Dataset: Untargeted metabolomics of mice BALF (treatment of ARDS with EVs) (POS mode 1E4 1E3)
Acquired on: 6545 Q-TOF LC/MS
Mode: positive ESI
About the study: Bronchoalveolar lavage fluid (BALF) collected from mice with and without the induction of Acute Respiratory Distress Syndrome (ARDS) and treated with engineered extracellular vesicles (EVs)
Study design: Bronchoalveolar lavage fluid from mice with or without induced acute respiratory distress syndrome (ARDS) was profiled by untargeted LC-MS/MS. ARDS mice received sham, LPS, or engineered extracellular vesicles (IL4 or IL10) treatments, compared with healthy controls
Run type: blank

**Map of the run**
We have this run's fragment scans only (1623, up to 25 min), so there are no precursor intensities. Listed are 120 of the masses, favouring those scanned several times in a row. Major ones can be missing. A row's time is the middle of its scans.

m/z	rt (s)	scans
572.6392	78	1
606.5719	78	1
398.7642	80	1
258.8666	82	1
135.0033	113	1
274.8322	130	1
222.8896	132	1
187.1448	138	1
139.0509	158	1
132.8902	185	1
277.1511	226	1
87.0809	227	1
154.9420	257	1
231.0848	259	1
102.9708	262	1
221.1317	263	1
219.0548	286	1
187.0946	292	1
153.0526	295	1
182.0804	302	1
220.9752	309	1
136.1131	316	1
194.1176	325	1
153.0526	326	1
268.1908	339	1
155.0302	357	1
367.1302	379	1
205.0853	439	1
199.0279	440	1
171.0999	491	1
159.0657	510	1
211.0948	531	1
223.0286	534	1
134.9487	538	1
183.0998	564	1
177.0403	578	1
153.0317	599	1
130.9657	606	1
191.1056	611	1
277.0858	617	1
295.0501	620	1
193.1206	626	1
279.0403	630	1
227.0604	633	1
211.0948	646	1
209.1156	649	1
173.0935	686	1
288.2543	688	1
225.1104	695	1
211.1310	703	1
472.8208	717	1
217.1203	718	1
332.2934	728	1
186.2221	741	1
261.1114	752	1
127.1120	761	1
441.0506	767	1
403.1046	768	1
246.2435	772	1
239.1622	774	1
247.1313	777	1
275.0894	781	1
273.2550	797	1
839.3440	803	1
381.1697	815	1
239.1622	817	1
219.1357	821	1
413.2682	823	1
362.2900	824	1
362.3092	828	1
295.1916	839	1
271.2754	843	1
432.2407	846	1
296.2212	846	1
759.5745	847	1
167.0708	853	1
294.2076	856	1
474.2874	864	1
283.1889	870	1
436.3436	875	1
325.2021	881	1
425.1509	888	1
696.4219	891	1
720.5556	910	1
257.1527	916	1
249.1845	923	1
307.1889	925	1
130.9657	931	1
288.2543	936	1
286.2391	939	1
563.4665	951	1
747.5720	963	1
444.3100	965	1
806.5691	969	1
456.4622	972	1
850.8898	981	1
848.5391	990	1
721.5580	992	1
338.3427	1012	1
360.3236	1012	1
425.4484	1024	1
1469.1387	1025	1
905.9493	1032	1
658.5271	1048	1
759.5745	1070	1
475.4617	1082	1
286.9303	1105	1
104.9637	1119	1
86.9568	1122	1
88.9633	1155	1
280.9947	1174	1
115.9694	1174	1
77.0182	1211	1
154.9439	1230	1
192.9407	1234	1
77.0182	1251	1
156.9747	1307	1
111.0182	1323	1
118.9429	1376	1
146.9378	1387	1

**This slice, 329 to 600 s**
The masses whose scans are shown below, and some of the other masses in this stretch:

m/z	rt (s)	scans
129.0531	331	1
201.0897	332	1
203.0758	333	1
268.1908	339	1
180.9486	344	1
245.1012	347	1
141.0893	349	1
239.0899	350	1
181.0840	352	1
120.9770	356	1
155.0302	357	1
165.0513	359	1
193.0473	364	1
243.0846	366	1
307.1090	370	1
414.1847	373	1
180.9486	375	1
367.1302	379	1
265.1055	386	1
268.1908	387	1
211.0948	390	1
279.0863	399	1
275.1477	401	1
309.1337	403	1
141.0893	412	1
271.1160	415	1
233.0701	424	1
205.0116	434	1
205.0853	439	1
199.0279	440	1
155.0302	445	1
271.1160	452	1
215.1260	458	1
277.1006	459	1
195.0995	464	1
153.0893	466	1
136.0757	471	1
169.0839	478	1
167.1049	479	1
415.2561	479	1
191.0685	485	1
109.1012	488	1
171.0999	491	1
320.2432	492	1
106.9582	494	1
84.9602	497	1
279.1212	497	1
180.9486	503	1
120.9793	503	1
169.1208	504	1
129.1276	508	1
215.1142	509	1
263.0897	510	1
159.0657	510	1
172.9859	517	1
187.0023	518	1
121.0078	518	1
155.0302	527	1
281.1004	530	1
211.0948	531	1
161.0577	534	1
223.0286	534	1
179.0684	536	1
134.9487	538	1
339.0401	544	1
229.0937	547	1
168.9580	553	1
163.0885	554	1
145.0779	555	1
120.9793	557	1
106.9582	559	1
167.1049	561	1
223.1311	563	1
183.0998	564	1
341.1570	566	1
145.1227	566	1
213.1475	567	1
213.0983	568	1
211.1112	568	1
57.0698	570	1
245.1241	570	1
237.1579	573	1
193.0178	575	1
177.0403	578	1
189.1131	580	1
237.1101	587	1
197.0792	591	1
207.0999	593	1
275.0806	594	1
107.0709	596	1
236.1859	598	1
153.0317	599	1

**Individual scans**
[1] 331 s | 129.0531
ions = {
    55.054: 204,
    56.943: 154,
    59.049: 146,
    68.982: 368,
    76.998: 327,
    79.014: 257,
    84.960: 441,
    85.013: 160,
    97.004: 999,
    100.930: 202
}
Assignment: Formula: undetermined. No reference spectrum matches.

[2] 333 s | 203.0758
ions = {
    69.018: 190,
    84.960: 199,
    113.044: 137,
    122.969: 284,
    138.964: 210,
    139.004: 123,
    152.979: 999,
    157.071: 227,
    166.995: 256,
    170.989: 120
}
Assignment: Precursor loses CH2O2 to 157.071. Formula: undetermined. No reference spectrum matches.

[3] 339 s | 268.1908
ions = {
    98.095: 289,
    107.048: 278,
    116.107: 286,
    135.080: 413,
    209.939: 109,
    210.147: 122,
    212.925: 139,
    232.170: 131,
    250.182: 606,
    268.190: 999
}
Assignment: Ion C15H26NO3+, likely [M+H]+ of C15H25NO3; structure open.
Fragment ions:
m/z 268.190 precursor
m/z 250.182 C15H24NO2+ loss of H2O
m/z 232.170 C15H22NO+ loss of 2 H2O
m/z 210.147 C12H20NO2+ loss of C3H6O
m/z 135.080 C9H11O+
m/z 116.107 C6H14NO+
m/z 107.048 C7H7O+
m/z 98.095 C6H12N+

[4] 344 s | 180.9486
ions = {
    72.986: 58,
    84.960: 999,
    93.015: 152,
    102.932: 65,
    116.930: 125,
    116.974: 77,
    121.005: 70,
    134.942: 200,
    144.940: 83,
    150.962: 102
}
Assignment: Likely inorganic or metal-containing ion.

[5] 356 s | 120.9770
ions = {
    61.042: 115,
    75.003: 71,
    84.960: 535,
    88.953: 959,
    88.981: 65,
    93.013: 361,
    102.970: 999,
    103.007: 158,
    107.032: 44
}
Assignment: Likely inorganic or metal-containing ion. This scan alone may not settle the call.

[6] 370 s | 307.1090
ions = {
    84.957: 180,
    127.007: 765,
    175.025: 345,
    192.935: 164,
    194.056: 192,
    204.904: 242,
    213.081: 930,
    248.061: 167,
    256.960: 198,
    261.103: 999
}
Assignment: Ion formula probably C18H15N2O3+. Much of the strong signal is not assigned to this ion.

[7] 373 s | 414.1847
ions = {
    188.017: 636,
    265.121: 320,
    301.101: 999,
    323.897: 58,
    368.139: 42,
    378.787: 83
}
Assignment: Ranked ion formulas (unconfirmed): C22H28N3O3S+ 0.34. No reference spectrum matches.

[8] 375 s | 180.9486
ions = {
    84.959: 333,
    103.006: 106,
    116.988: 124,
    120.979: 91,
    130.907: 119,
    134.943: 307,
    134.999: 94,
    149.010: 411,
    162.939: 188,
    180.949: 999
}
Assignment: Likely inorganic or metal-containing ion. This scan alone may not settle the call.

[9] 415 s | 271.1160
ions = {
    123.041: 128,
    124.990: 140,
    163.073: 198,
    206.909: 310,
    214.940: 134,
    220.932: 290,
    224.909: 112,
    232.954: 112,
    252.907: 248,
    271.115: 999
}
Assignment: Ion formula probably C11H20NaO6+. The call may need more than this one scan. Much of the strong signal is not assigned to this ion.

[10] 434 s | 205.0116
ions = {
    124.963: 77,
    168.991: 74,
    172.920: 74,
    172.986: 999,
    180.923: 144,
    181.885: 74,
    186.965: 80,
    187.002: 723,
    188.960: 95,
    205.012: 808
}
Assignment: Precursor loses H2O to 187.002, CH4O to 172.986. Ranked ion formulas (unconfirmed): C3H10O8P+ 0.57. If right, neutral C3H9O8P, [M+H]+. Assuming C3H10O8P+: fragment formulas: 187.002 C3H8O7P+, 172.986 C2H6O7P+, 124.963 CH2O5P+. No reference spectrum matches.

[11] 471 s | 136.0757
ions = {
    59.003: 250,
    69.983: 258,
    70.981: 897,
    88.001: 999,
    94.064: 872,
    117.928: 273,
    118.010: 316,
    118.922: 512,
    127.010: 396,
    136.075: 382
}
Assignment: Ion formula probably C8H10NO+. Much of the strong signal is not assigned to this ion.

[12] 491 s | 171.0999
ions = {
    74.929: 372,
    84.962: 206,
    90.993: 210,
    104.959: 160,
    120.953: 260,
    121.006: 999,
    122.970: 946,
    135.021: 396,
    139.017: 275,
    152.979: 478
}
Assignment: Formula: undetermined. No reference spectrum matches.

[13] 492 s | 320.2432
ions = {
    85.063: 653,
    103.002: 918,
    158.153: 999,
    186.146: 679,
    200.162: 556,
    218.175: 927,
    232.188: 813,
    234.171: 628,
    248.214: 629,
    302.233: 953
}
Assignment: Precursor loses H2O to 302.233. Ranked ion formulas (unconfirmed): C16H34NO5+ 0.84. If right, neutral C16H33NO5, [M+H]+. Assuming C16H34NO5+: assigned ions: 302.233 C16H32NO4+, 234.171 C11H24NO4+, 218.175 C11H24NO3+, 158.153 C9H20NO+, 103.002 C3H3O4+, 85.063 C5H9O+. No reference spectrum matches.

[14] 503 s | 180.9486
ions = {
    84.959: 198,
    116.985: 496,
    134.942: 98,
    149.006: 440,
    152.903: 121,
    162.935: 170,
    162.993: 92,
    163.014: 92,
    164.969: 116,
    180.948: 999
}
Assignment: Likely inorganic or metal-containing ion.

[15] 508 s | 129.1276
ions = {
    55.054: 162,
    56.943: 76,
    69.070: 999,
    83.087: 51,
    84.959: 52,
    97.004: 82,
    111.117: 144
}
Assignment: Ion formula C8H17O+; adduct and structure open.
Fragment ions:
m/z 111.117 C8H15+ loss of H2O
m/z 83.087 C6H11+ loss of C2H6O
m/z 69.070 C5H9+ loss of C3H8O
m/z 55.054 C4H7+ loss of C4H10O

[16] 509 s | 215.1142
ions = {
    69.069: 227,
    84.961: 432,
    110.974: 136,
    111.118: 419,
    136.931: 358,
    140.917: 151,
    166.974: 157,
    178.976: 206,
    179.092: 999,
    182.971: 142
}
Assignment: Precursor loses 2 H2O to 179.092. Formula: undetermined. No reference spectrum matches.

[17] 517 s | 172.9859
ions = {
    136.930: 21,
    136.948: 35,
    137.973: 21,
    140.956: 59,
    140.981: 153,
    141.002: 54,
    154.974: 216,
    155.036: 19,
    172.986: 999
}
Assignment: Likely inorganic or metal-containing ion.

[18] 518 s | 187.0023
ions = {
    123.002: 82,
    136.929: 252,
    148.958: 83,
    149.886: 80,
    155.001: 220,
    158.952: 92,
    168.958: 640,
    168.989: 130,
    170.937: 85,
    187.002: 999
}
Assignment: Likely inorganic or metal-containing ion.

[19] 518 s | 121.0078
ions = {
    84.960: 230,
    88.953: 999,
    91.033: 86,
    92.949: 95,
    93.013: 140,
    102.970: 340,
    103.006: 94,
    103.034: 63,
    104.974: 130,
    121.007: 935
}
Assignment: Likely inorganic or metal-containing ion.

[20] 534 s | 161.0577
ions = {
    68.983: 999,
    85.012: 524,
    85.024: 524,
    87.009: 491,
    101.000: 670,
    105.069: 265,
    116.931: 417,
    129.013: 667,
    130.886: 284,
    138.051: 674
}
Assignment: Formula: undetermined. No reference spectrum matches.

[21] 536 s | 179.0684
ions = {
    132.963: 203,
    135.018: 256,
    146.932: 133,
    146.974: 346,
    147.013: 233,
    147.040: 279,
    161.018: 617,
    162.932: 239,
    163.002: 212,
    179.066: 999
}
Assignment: Ion formula probably C8H12NaO3+. This ion alone may not settle the call.

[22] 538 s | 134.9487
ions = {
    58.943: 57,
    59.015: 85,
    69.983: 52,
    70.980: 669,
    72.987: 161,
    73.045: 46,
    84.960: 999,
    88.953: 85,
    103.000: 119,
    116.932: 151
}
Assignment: Likely inorganic or metal-containing ion.

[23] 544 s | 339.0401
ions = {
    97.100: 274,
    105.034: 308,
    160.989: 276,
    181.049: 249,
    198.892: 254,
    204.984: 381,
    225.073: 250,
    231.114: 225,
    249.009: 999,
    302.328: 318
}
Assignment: Formula: undetermined. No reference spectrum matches.

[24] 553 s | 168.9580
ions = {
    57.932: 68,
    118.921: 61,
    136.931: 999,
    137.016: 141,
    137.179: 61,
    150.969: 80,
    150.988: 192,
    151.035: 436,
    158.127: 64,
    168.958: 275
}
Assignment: Likely inorganic or metal-containing ion. This scan alone may not settle the call.

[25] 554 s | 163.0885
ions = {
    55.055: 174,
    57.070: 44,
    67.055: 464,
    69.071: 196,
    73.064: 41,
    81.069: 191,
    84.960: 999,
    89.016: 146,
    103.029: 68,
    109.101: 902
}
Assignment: Formula: undetermined. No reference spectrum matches.

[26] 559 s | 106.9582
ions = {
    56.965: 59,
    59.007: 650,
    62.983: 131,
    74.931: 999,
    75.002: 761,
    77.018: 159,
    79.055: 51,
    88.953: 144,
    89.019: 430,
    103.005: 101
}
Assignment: Precursor loses CH4O to 74.931. Formula: undetermined. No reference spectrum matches.

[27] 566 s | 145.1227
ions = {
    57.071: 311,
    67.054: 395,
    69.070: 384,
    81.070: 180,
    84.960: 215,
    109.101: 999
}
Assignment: Ion C8H17O2+, likely [M+H]+ of C8H16O2; structure open.
Fragment ions:
m/z 109.101 C8H13+ loss of 2 H2O
m/z 81.070 C6H9+
m/z 69.070 C5H9+ loss of C3H8O2
m/z 67.054 C5H7+
m/z 57.071 C4H9+ loss of C4H8O2

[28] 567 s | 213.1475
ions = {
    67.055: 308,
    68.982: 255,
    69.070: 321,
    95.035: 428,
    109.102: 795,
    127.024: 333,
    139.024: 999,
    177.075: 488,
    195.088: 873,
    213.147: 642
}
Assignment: Formula: undetermined. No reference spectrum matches.

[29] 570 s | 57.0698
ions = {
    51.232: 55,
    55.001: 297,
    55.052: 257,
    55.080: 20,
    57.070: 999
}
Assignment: Ion formula probably C4H9+.

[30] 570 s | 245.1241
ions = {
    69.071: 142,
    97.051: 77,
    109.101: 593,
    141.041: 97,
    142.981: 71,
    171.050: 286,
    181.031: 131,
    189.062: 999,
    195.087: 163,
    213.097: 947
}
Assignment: Precursor loses CH4O to 213.097, C4H8 to 189.062. Formula: undetermined. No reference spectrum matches.

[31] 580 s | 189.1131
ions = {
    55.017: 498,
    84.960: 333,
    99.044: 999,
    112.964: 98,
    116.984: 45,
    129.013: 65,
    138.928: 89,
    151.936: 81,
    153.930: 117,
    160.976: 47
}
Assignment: Ion C9H17O4+, likely [M+H]+ of C9H16O4; structure open.
Fragment ions:
m/z 99.044 C5H7O2+ loss of C4H10O2
m/z 55.017 C3H3O+
Ranked candidates for C9H16O4 [M+H]+:
2-(2-ethoxyethoxy)ethyl prop-2-enoate, C=CC(=O)OCCOCCOCC, p=0.17
2-(3-methoxypropoxy)ethyl prop-2-enoate, C=CC(=O)OCCOCCCOC, p=0.05
2-(2-hydroxybutoxy)ethyl prop-2-enoate, C=CC(=O)OCCOCC(O)CC (in silico), p=0.03
something else, p=0.75

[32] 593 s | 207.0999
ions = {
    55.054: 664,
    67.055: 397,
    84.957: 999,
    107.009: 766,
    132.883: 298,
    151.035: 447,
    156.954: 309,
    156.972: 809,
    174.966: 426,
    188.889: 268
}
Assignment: Formula: undetermined. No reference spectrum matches.

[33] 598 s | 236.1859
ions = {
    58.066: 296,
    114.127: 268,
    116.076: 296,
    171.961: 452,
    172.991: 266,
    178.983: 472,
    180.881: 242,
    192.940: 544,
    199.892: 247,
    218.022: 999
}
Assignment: Formula: undetermined. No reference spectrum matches.

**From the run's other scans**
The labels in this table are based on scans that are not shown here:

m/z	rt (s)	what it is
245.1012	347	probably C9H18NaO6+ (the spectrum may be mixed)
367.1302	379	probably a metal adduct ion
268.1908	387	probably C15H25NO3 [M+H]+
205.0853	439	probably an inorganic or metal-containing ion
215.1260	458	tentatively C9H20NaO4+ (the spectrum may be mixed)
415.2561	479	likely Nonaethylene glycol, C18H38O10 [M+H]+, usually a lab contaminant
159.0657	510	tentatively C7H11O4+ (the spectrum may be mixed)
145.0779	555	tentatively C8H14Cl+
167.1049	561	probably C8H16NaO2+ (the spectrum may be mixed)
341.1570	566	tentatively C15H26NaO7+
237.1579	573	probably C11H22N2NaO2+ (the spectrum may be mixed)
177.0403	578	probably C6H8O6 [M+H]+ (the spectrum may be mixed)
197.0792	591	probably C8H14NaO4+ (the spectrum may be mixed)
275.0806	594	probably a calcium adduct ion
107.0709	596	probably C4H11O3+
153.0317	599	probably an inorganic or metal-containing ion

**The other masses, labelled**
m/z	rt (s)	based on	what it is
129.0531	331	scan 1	unlabelled
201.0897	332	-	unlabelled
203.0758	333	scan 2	unlabelled
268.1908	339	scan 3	probably C15H25NO3 [M+H]+
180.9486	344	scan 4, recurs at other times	probably an inorganic or metal-containing ion (perhaps background, or a peak's tail)
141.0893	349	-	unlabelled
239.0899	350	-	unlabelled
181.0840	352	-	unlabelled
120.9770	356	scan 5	probably an inorganic or metal-containing ion
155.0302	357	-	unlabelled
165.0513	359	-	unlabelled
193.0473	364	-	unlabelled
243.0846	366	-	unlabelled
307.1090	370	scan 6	tentatively C18H15N2O3+ (the spectrum may be mixed)
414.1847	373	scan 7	unlabelled
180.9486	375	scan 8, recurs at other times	probably an inorganic or metal-containing ion (perhaps background, or a peak's tail)
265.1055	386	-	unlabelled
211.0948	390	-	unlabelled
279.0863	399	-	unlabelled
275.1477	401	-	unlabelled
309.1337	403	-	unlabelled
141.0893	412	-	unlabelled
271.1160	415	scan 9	tentatively C11H20NaO6+ (the spectrum may be mixed)
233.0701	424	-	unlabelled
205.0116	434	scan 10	unlabelled
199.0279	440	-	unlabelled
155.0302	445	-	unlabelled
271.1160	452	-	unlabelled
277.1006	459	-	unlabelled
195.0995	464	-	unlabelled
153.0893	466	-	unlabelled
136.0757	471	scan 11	tentatively C8H10NO+ (the spectrum may be mixed)
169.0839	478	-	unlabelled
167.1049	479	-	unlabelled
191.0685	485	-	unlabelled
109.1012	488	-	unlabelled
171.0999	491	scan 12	unlabelled
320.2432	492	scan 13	unlabelled
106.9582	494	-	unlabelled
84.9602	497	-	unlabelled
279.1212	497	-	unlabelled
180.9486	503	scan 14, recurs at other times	probably an inorganic or metal-containing ion (perhaps background, or a peak's tail)
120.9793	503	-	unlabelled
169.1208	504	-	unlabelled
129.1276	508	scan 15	C8H17O+
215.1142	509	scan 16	unlabelled
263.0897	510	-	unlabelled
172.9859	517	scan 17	probably an inorganic or metal-containing ion
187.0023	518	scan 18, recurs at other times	probably an inorganic or metal-containing ion (perhaps background, or a peak's tail)
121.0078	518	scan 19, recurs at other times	probably an inorganic or metal-containing ion (perhaps background, or a peak's tail)
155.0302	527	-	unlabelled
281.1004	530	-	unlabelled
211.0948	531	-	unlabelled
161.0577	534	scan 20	unlabelled
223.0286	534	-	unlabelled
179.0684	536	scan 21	tentatively C8H12NaO3+
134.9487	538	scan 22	probably an inorganic or metal-containing ion
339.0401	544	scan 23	unlabelled
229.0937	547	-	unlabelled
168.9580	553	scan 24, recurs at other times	probably an inorganic or metal-containing ion (perhaps background, or a peak's tail)
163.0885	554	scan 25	unlabelled
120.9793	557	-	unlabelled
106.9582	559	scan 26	unlabelled
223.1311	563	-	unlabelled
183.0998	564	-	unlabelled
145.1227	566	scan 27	probably C8H16O2 [M+H]+
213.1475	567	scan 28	unlabelled
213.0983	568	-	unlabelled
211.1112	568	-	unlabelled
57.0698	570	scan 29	tentatively C4H9+
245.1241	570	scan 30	unlabelled
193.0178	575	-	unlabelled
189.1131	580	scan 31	probably C9H16O4 [M+H]+
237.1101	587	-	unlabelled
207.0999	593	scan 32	unlabelled
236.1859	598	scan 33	unlabelled